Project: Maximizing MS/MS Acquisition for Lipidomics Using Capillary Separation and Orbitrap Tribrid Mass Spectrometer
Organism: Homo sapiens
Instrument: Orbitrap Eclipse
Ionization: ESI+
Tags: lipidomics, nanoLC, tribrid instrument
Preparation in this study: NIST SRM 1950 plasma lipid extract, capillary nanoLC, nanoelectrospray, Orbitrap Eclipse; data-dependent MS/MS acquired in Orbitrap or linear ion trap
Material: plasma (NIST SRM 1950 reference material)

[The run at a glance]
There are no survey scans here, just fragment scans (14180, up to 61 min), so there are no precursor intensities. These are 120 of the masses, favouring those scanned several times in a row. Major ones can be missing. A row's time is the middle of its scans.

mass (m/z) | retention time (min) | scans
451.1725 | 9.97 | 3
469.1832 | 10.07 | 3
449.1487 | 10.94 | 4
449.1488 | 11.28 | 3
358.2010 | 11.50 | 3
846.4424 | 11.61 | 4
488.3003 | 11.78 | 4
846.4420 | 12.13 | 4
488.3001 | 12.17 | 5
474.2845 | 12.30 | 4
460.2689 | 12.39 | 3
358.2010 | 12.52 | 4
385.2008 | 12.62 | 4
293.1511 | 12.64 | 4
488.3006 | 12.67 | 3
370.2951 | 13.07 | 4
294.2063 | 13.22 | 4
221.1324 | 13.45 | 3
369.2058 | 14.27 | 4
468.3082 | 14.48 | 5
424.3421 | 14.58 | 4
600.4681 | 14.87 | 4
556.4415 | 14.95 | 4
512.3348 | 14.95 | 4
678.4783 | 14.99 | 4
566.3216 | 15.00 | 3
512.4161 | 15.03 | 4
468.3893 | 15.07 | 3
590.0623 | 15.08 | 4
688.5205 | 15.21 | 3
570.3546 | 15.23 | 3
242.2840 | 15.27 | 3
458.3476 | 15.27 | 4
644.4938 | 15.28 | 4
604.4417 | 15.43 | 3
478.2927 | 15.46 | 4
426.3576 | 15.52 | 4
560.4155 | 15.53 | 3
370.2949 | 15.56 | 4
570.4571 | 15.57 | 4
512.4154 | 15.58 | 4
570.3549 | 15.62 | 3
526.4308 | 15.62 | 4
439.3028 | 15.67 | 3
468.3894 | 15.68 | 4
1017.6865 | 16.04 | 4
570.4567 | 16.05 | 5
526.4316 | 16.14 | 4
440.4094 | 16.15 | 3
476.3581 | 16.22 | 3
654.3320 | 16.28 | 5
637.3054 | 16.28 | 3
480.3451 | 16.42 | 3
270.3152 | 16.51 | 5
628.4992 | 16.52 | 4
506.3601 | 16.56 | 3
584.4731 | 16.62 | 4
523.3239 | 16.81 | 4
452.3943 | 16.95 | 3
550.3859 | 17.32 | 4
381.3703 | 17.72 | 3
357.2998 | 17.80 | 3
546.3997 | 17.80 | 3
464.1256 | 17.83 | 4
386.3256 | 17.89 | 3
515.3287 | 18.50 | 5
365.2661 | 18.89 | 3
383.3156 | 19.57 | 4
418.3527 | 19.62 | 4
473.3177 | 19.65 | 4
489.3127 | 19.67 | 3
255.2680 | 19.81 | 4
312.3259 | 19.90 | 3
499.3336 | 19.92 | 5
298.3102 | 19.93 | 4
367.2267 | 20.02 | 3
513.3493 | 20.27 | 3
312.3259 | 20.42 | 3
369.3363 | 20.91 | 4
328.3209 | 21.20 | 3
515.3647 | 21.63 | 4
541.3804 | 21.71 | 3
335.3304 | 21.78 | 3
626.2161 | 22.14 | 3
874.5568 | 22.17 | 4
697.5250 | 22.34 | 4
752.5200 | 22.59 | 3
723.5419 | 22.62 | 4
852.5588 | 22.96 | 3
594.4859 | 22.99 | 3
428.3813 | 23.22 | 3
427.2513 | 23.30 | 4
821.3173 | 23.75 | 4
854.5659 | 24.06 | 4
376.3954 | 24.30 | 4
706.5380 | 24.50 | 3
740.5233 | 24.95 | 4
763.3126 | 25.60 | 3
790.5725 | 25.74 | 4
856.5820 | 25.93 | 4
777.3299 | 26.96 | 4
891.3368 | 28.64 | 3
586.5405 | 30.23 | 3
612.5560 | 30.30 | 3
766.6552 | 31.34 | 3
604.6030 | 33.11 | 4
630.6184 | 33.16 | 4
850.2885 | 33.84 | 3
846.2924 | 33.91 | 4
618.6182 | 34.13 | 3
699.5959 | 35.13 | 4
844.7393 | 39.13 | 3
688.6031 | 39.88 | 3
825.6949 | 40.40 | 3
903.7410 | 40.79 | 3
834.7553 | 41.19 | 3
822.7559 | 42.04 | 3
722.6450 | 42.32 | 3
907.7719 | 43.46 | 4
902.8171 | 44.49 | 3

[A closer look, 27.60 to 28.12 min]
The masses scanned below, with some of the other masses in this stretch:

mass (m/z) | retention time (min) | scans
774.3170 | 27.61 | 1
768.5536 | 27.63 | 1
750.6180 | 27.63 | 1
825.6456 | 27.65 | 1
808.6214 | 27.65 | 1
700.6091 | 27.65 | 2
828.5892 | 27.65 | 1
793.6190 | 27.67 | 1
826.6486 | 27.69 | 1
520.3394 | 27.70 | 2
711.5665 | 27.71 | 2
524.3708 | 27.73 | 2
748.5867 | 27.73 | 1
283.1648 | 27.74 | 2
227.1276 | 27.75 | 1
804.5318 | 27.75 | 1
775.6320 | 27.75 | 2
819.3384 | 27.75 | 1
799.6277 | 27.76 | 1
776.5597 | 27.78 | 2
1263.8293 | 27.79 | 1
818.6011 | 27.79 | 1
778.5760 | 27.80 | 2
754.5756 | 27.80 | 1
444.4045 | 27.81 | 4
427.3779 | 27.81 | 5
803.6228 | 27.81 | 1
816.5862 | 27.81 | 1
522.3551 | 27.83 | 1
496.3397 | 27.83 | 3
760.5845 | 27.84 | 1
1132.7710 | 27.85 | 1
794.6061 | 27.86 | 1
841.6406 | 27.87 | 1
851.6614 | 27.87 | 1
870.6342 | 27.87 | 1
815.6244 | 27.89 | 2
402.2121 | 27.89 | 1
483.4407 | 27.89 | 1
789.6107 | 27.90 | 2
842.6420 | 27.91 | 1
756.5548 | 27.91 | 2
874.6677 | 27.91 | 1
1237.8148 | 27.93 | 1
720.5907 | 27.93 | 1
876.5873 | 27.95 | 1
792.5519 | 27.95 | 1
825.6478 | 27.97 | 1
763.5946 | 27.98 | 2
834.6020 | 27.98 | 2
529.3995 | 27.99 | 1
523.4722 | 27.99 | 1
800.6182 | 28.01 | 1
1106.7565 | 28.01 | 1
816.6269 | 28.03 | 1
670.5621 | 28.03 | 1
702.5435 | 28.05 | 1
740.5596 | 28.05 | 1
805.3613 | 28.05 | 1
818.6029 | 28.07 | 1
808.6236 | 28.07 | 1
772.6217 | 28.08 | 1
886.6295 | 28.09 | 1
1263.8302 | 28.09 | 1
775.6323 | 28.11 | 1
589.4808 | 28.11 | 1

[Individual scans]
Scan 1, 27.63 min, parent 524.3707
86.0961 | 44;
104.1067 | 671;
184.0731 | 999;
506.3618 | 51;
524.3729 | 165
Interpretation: [M+H]+ of LPC 18:0, C26H54NO7P (rule-based lipid annotation).
Annotated peaks: m/z 86.0961 C5H12N+; m/z 104.1067 C5H14NO+; m/z 184.0731 C5H15NO4P+; m/z 524.3729 C26H55NO7P+ (precursor)

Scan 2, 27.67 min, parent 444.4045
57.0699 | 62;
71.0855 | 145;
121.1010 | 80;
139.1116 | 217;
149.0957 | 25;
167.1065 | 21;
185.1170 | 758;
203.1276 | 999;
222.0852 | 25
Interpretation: Composition C26H54NO4+; not identified further. Class: Fatty Acyls.
Annotated peaks: m/z 57.0699 C4H9+; m/z 71.0855 C5H11+; m/z 121.1010 C9H13+; m/z 139.1116 C9H15O+; m/z 185.1170 C10H17O3+; m/z 203.1276 C10H19O4+

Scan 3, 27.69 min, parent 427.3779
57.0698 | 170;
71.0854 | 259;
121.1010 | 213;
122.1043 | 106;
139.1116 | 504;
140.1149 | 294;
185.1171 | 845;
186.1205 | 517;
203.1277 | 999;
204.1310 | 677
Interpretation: Ion C26H51O4+, likely [M+H]+ of C26H50O4; structure open.
Candidates for C26H50O4 [M+H]+, with the chance of each: bis (2ethylhexyl) sebacate, CCCCC(CC)COC(=O)CCCCCCCCC(=O)OCC(CC)CCCC (0.10); Dioctyl sebacate, CCCCCCCCOC(=O)CCCCCCCCC(=O)OCCCCCCCC (0.10); bis(6-methylheptyl) decanedioate, CC(C)CCCCCOC(=O)CCCCCCCCC(=O)OCCCCCC(C)C (0.03); none of these (0.77)
Annotated peaks: m/z 57.0698 C4H9+; m/z 71.0854 C5H11+; m/z 121.1010 C9H13+; m/z 139.1116 C9H15O+; m/z 185.1171 C10H17O3+; m/z 203.1277 C10H19O4+

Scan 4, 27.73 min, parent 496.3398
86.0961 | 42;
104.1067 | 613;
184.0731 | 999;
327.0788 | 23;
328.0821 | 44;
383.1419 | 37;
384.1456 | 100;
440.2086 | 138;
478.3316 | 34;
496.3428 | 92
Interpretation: Fragments are those of a lysophosphatidylcholine. Mass fits LPC 16:0, C24H50NO7P, as [M+H]+.
Annotated peaks: m/z 86.0961 C5H12N+; m/z 104.1067 C5H14NO+; m/z 184.0731 C5H15NO4P+; m/z 496.3428 C24H51NO7P+ (precursor)

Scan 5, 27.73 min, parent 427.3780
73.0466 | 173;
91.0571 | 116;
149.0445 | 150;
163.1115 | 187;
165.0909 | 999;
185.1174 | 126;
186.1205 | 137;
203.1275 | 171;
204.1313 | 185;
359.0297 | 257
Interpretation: Ion C26H51O4+, likely [M+H]+ of C26H50O4; structure open. Class: Fatty Acyls.
Candidates for C26H50O4 [M+H]+, with the chance of each: Dioctyl sebacate, CCCCCCCCOC(=O)CCCCCCCCC(=O)OCCCCCCCC (0.25); bis (2ethylhexyl) sebacate, CCCCC(CC)COC(=O)CCCCCCCCC(=O)OCC(CC)CCCC (0.22); bis(6-methylheptyl) decanedioate, CC(C)CCCCCOC(=O)CCCCCCCCC(=O)OCCCCCC(C)C (0.04); none of these (0.49)
Annotated peaks: m/z 163.1115 C11H15O+; m/z 165.0909 C10H13O2+; m/z 185.1174 C10H17O3+; m/z 203.1275 C10H19O4+

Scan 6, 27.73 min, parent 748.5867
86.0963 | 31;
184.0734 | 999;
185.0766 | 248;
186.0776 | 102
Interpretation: [M+H]+ of PC 33:0, C41H82NO8P (rule-based lipid annotation).
Annotated peaks: m/z 184.0734 C5H15NO4P+

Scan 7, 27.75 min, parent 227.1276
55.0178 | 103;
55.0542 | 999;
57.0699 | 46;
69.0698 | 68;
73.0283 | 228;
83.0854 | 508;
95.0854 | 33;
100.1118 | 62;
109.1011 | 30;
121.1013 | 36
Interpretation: Composition C12H19O4+; not identified further.
Annotated peaks: m/z 55.0178 C3H3O+; m/z 55.0542 C4H7+; m/z 57.0699 C4H9+; m/z 69.0698 C5H9+; m/z 73.0283 C3H5O2+; m/z 83.0854 C6H11+

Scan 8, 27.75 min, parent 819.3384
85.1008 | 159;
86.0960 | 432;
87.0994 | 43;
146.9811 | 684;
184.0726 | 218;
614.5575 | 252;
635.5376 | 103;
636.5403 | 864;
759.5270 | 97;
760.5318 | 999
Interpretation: Low-mass fragments fit 86.0960 C5H12N+, 85.1008 C6H13+. Formula: undetermined. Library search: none.

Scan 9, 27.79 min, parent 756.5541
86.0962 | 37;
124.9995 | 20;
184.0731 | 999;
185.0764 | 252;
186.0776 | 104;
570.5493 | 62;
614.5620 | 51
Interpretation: phosphatidylcholine; PC 34:3; C42H78NO8P; [M+H]+.
Annotated peaks: m/z 184.0731 C5H15NO4P+

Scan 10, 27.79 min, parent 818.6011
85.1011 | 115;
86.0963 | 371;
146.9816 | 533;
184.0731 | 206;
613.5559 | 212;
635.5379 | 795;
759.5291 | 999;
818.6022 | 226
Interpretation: Ion C46H86NNaO7P+, likely [M+Na]+ of C46H86NO7P; structure open.
Annotated peaks: m/z 85.1011 C6H13+; m/z 86.0963 C5H12N+; m/z 146.9816 C2H5NaO4P+; m/z 759.5291 C43H77NaO7P+ (loss of C3H9N); m/z 818.6022 C46H86NNaO7P+ (precursor)

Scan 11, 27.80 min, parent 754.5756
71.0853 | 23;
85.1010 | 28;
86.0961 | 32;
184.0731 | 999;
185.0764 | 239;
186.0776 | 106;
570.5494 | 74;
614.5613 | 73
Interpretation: Formula only (level 4): ion C43H81NO7P+; adduct uncertain.
Annotated peaks: m/z 184.0731 C5H15NO4P+; m/z 614.5613 C37H77NO3P+

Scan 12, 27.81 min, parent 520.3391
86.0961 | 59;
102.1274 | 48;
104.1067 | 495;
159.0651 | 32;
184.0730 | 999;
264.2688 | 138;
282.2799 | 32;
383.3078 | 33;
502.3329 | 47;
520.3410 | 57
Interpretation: lysophosphatidylcholine; LPC 18:2; C26H50NO7P; [M+H]+.
Annotated peaks: m/z 86.0961 C5H12N+; m/z 102.1274 C6H16N+; m/z 104.1067 C5H14NO+; m/z 184.0730 C5H15NO4P+; m/z 264.2688 C18H34N+; m/z 520.3410 C26H51NO7P+ (precursor)

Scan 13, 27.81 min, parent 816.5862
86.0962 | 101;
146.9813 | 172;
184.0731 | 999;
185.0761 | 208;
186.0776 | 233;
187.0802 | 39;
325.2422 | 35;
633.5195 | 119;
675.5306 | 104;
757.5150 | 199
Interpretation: Composition C46H84NNaO7P+; not identified further. This ion alone may not settle the call.
Annotated peaks: m/z 86.0962 C5H12N+; m/z 146.9813 C2H5NaO4P+; m/z 757.5150 C43H75NaO7P+ (loss of C3H9N)

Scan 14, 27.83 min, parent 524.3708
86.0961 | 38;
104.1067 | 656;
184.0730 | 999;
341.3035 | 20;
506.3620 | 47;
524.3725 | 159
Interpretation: Fragments are those of a lysophosphatidylcholine. Mass fits LPC 18:0, C26H54NO7P, as [M+H]+.
Annotated peaks: m/z 104.1067 C5H14NO+; m/z 184.0730 C5H15NO4P+; m/z 524.3725 C26H55NO7P+ (precursor)

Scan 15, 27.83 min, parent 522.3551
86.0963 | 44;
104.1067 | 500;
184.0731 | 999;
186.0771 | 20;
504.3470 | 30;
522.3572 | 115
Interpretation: Level 3: LPC 18:1 | C26H52NO7P | [M+H]+.
Annotated peaks: m/z 86.0963 C5H12N+; m/z 104.1067 C5H14NO+; m/z 184.0731 C5H15NO4P+; m/z 522.3572 C26H53NO7P+ (precursor)

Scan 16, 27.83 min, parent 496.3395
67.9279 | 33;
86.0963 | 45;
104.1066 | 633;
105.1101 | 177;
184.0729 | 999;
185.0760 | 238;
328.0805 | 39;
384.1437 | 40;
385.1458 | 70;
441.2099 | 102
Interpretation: [M+H]+ of LPC 16:0, C24H50NO7P (rule-based lipid annotation). The spectrum gives chain length, not branching or attachment site.
Annotated peaks: m/z 86.0963 C5H12N+; m/z 104.1066 C5H14NO+; m/z 184.0729 C5H15NO4P+

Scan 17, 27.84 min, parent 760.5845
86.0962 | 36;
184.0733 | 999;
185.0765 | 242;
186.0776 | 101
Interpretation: Level 3: PC 34:1 | C42H82NO8P | [M+H]+.
Annotated peaks: m/z 184.0733 C5H15NO4P+

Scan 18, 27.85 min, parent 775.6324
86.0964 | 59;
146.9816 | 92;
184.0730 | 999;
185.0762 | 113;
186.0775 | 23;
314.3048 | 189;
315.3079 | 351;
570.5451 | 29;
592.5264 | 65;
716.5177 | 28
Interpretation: Tentative composition C43H88N2O7P+.
Annotated peaks: m/z 86.0964 C5H12N+; m/z 184.0730 C5H15NO4P+; m/z 314.3048 C19H40NO2+; m/z 592.5264 C37H70NO4+

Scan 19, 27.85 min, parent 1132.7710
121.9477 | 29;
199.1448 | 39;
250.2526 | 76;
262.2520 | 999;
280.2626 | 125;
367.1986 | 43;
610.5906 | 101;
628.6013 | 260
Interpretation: Ion C60H110NO18+, likely [M+H]+ of C60H109NO18; structure open.
Candidates for C60H109NO18 [M+H]+, with the chance of each: CCCCCCCCC=CCCCCCCCCCCCCCC(=O)NC(COC1OC(CO)C(OC2OC(CO)C(OC3OC(CO)C(O)C(O)C3O)C(O)C2O)C(O)C1O)C(O)C=CCCC=CCCCCCCCCC (in silico) (0.14); none of these (0.86)
Annotated peaks: m/z 250.2526 C17H32N+; m/z 262.2520 C18H32N+; m/z 280.2626 C18H34NO+; m/z 628.6013 C42H78NO2+

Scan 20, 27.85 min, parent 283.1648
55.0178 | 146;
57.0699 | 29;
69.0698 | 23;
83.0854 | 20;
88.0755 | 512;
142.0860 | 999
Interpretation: Tentative composition C14H23N2O4+.
Annotated peaks: m/z 55.0178 C3H3O+; m/z 88.0755 C4H10NO+; m/z 142.0860 C7H12NO2+

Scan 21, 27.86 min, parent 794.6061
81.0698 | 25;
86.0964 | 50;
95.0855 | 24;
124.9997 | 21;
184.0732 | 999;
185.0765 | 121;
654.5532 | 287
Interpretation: Level 3: PC O-38:5 | C46H84NO7P | [M+H]+.
Annotated peaks: m/z 86.0964 C5H12N+; m/z 184.0732 C5H15NO4P+

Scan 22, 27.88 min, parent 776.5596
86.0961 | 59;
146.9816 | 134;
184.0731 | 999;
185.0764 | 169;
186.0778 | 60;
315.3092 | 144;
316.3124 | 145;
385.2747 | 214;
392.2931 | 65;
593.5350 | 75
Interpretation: A weak lead: PE 40:5, C45H80NO8P, [M+H-H2O]+. A better scan would help confirm this.
Annotated peaks: m/z 86.0961 C5H12N+; m/z 184.0731 C5H15NO4P+; m/z 385.2747 C28H35N+•; m/z 392.2931 C27H38NO+

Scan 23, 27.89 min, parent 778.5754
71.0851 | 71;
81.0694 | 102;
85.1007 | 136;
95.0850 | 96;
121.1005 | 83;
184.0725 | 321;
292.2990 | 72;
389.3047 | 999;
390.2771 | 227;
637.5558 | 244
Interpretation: Composition C45H81NO7P+; not identified further. Class: Glycerophospholipids.
Annotated peaks: m/z 71.0851 C5H11+; m/z 81.0694 C6H9+; m/z 85.1007 C6H13+; m/z 95.0850 C7H11+; m/z 121.1005 C9H13+; m/z 184.0725 C5H15NO4P+; m/z 292.2990 C20H38N+; m/z 389.3047 C25H41O3+; m/z 637.5558 C43H73O3+

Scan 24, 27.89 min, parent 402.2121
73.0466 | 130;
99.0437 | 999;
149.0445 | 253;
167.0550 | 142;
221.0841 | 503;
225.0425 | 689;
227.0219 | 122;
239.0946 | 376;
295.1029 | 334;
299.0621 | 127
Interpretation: Reads as siloxane background ion.

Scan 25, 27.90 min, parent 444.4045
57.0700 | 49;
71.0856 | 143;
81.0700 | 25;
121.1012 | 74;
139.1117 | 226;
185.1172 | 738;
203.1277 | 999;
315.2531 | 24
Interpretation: Composition C26H54NO4+; not identified further.
Annotated peaks: m/z 57.0700 C4H9+; m/z 71.0856 C5H11+; m/z 121.1012 C9H13+; m/z 139.1117 C9H15O+; m/z 185.1172 C10H17O3+; m/z 203.1277 C10H19O4+

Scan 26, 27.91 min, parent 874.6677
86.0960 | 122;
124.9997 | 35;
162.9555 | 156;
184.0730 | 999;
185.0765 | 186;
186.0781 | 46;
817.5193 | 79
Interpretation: [M+H]+ of PC O-44:7, C52H92NO7P (rule-based lipid annotation).
Annotated peaks: m/z 86.0960 C5H12N+; m/z 184.0730 C5H15NO4P+

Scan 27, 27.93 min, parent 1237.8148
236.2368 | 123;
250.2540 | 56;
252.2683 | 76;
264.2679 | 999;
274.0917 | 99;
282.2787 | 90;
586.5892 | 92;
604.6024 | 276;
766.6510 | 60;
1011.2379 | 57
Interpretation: Ion C63H117N2O21+, likely [M+H]+ of C63H116N2O21; structure open. Class: Sphingolipids.
Candidates for C63H116N2O21 [M+H]+, with the chance of each: GM3 d18:1/22:0, CCCCCCCCCCCCCC=CC(O)C(COC1OC(CO)C(OC2OC(CO)C(O)C(OC3(C(=O)O)CC(O)C(NC(C)=O)C(C(O)C(O)CO)O3)C2O)C(O)C1O)NC(=O)CCCCCCCCCCCCCCCCCCCCC (0.45); none of these (0.55)
Annotated peaks: m/z 236.2368 C16H30N+; m/z 252.2683 C17H34N+; m/z 264.2679 C18H34N+; m/z 274.0917 C11H16NO7+; m/z 282.2787 C18H36NO+; m/z 766.6510 C46H88NO7+

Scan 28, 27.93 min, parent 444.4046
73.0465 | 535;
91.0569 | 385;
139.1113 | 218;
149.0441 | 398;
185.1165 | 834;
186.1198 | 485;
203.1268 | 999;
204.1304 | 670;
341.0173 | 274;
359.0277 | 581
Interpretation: Ion C26H54NO4+, likely [M+NH4]+ of C26H50O4; structure open. Some main peaks are unassigned, so the spectrum may be mixed.

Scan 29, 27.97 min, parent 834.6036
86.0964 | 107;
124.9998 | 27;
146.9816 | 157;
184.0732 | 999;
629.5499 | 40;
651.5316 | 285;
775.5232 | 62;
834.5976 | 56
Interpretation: Lipid PC 40:6 (C48H84NO8P, [M+H]+); chains and positions are not fixed.
Annotated peaks: m/z 86.0964 C5H12N+; m/z 184.0732 C5H15NO4P+; m/z 629.5499 C41H73O4+; m/z 775.5232 C45H76O8P+ (loss of C3H9N); m/z 834.5976 C48H85NO8P+ (precursor)

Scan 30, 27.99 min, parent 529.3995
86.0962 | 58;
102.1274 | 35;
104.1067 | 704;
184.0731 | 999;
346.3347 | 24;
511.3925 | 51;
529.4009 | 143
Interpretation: Formula candidates: C32H53N2O4+ 0.89; C25H58N2O7P+ 0.11. Assuming C32H53N2O4+: assigned product ions: 104.1067 C5H14NO+, 86.0962 C5H12N+. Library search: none.

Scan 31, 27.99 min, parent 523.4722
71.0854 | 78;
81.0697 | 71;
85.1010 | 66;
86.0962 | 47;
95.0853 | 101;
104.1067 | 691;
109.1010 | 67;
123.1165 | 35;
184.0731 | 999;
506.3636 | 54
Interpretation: Low-mass fragments fit 109.1010 C8H13+, 104.1067 C5H14NO+, 95.0853 C7H11+, 85.1010 C6H13+, 81.0697 C6H9+, 71.0854 C5H11+. Commonly read as 104.1067 (choline), though other structures fit. Formula: undetermined. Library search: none.

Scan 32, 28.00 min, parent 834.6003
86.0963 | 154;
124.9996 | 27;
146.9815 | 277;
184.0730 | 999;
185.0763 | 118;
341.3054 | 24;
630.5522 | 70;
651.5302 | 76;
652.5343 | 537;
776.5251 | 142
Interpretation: Lipid PC 40:6 (C48H84NO8P, [M+H]+); chains and positions are not fixed. A better scan would help confirm this.
Annotated peaks: m/z 86.0963 C5H12N+; m/z 184.0730 C5H15NO4P+; m/z 651.5302 C36H76O7P+

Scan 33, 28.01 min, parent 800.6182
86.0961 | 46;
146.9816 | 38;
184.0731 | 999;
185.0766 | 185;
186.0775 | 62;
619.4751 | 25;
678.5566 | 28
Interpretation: Ion C45H87NO8P+, likely [M+H]+ of C45H86NO8P; structure open.
Annotated peaks: m/z 86.0961 C5H12N+; m/z 184.0731 C5H15NO4P+

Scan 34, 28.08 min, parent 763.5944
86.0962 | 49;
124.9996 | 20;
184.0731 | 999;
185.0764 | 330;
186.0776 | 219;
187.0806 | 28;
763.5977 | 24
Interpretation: Tentative composition C41H84N2O8P+.
Annotated peaks: m/z 86.0962 C5H12N+; m/z 184.0731 C5H15NO4P+; m/z 763.5977 C41H84N2O8P+ (precursor)

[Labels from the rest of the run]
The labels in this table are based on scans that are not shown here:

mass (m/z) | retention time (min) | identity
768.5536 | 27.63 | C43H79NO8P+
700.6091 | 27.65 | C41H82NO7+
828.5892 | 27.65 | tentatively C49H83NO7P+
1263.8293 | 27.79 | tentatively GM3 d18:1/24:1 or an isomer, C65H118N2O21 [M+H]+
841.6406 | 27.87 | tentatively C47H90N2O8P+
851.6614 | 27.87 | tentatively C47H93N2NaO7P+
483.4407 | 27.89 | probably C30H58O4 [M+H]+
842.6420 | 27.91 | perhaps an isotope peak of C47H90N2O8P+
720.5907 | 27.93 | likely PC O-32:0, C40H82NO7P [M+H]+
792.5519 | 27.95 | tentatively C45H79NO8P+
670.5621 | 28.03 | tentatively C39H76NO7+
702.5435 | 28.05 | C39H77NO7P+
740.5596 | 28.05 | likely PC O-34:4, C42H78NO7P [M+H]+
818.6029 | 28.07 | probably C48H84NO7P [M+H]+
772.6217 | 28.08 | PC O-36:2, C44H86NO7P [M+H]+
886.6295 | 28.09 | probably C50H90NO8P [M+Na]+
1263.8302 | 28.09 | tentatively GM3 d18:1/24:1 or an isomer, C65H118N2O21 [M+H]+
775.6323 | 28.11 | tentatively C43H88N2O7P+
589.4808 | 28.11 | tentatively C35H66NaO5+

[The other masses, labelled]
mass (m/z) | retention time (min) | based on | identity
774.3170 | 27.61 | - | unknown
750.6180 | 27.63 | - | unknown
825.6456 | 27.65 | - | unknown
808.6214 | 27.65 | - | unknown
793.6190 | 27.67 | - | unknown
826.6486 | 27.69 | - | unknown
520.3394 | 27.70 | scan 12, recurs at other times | LPC 18:2, C26H50NO7P [M+H]+ (perhaps background, or a peak's tail)
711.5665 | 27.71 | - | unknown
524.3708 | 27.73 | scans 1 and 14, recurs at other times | LPC 18:0, C26H54NO7P [M+H]+ (perhaps background, or a peak's tail)
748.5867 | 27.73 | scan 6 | PC 33:0, C41H82NO8P [M+H]+
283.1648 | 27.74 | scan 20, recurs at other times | tentatively C14H23N2O4+ (perhaps background, or a peak's tail)
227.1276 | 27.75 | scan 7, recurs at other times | C12H19O4+ (perhaps background, or a peak's tail)
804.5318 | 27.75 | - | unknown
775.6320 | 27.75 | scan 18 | tentatively C43H88N2O7P+
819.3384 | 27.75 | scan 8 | unknown
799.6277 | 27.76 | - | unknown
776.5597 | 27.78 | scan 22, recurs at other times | tentatively PE 40:5, C45H80NO8P [M+H-H2O]+ (perhaps background, or a peak's tail)
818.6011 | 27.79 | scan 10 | probably C46H86NO7P [M+Na]+
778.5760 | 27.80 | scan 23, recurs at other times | C45H81NO7P+ (perhaps background, or a peak's tail)
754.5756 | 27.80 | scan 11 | C43H81NO7P+
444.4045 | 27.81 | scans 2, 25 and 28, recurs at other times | probably C26H50O4 [M+NH4]+ (the spectrum may be mixed) (perhaps background, or a peak's tail)
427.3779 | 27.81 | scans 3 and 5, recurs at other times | probably C26H50O4 [M+H]+ (perhaps background, or a peak's tail)
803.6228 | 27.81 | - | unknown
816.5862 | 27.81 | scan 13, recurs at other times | probably C46H84NNaO7P+ (perhaps background, or a peak's tail)
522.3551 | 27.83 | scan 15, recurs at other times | LPC 18:1, C26H52NO7P [M+H]+ (perhaps background, or a peak's tail)
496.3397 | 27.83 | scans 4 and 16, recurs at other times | LPC 16:0, C24H50NO7P [M+H]+ (perhaps background, or a peak's tail)
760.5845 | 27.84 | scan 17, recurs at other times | PC 34:1, C42H82NO8P [M+H]+ (perhaps background, or a peak's tail)
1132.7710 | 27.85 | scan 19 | probably C60H109NO18 [M+H]+
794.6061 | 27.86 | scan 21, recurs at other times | PC O-38:5, C46H84NO7P [M+H]+ (perhaps background, or a peak's tail)
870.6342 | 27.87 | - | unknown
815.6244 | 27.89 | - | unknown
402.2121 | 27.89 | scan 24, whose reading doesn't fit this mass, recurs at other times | unknown (perhaps background, or a peak's tail)
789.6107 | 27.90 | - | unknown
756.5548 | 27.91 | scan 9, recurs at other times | PC 34:3, C42H78NO8P [M+H]+ (perhaps background, or a peak's tail)
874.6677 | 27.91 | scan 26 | PC O-44:7, C52H92NO7P [M+H]+
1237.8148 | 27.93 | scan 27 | probably C63H116N2O21 [M+H]+
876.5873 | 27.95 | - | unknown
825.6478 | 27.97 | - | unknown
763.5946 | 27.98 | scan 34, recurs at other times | tentatively C41H84N2O8P+ (perhaps background, or a peak's tail)
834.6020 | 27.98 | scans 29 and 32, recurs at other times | PC 40:6, C48H84NO8P [M+H]+ (perhaps background, or a peak's tail)
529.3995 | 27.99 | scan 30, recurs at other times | unknown (perhaps background, or a peak's tail)
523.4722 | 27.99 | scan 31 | unknown
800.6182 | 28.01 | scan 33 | probably C45H86NO8P [M+H]+
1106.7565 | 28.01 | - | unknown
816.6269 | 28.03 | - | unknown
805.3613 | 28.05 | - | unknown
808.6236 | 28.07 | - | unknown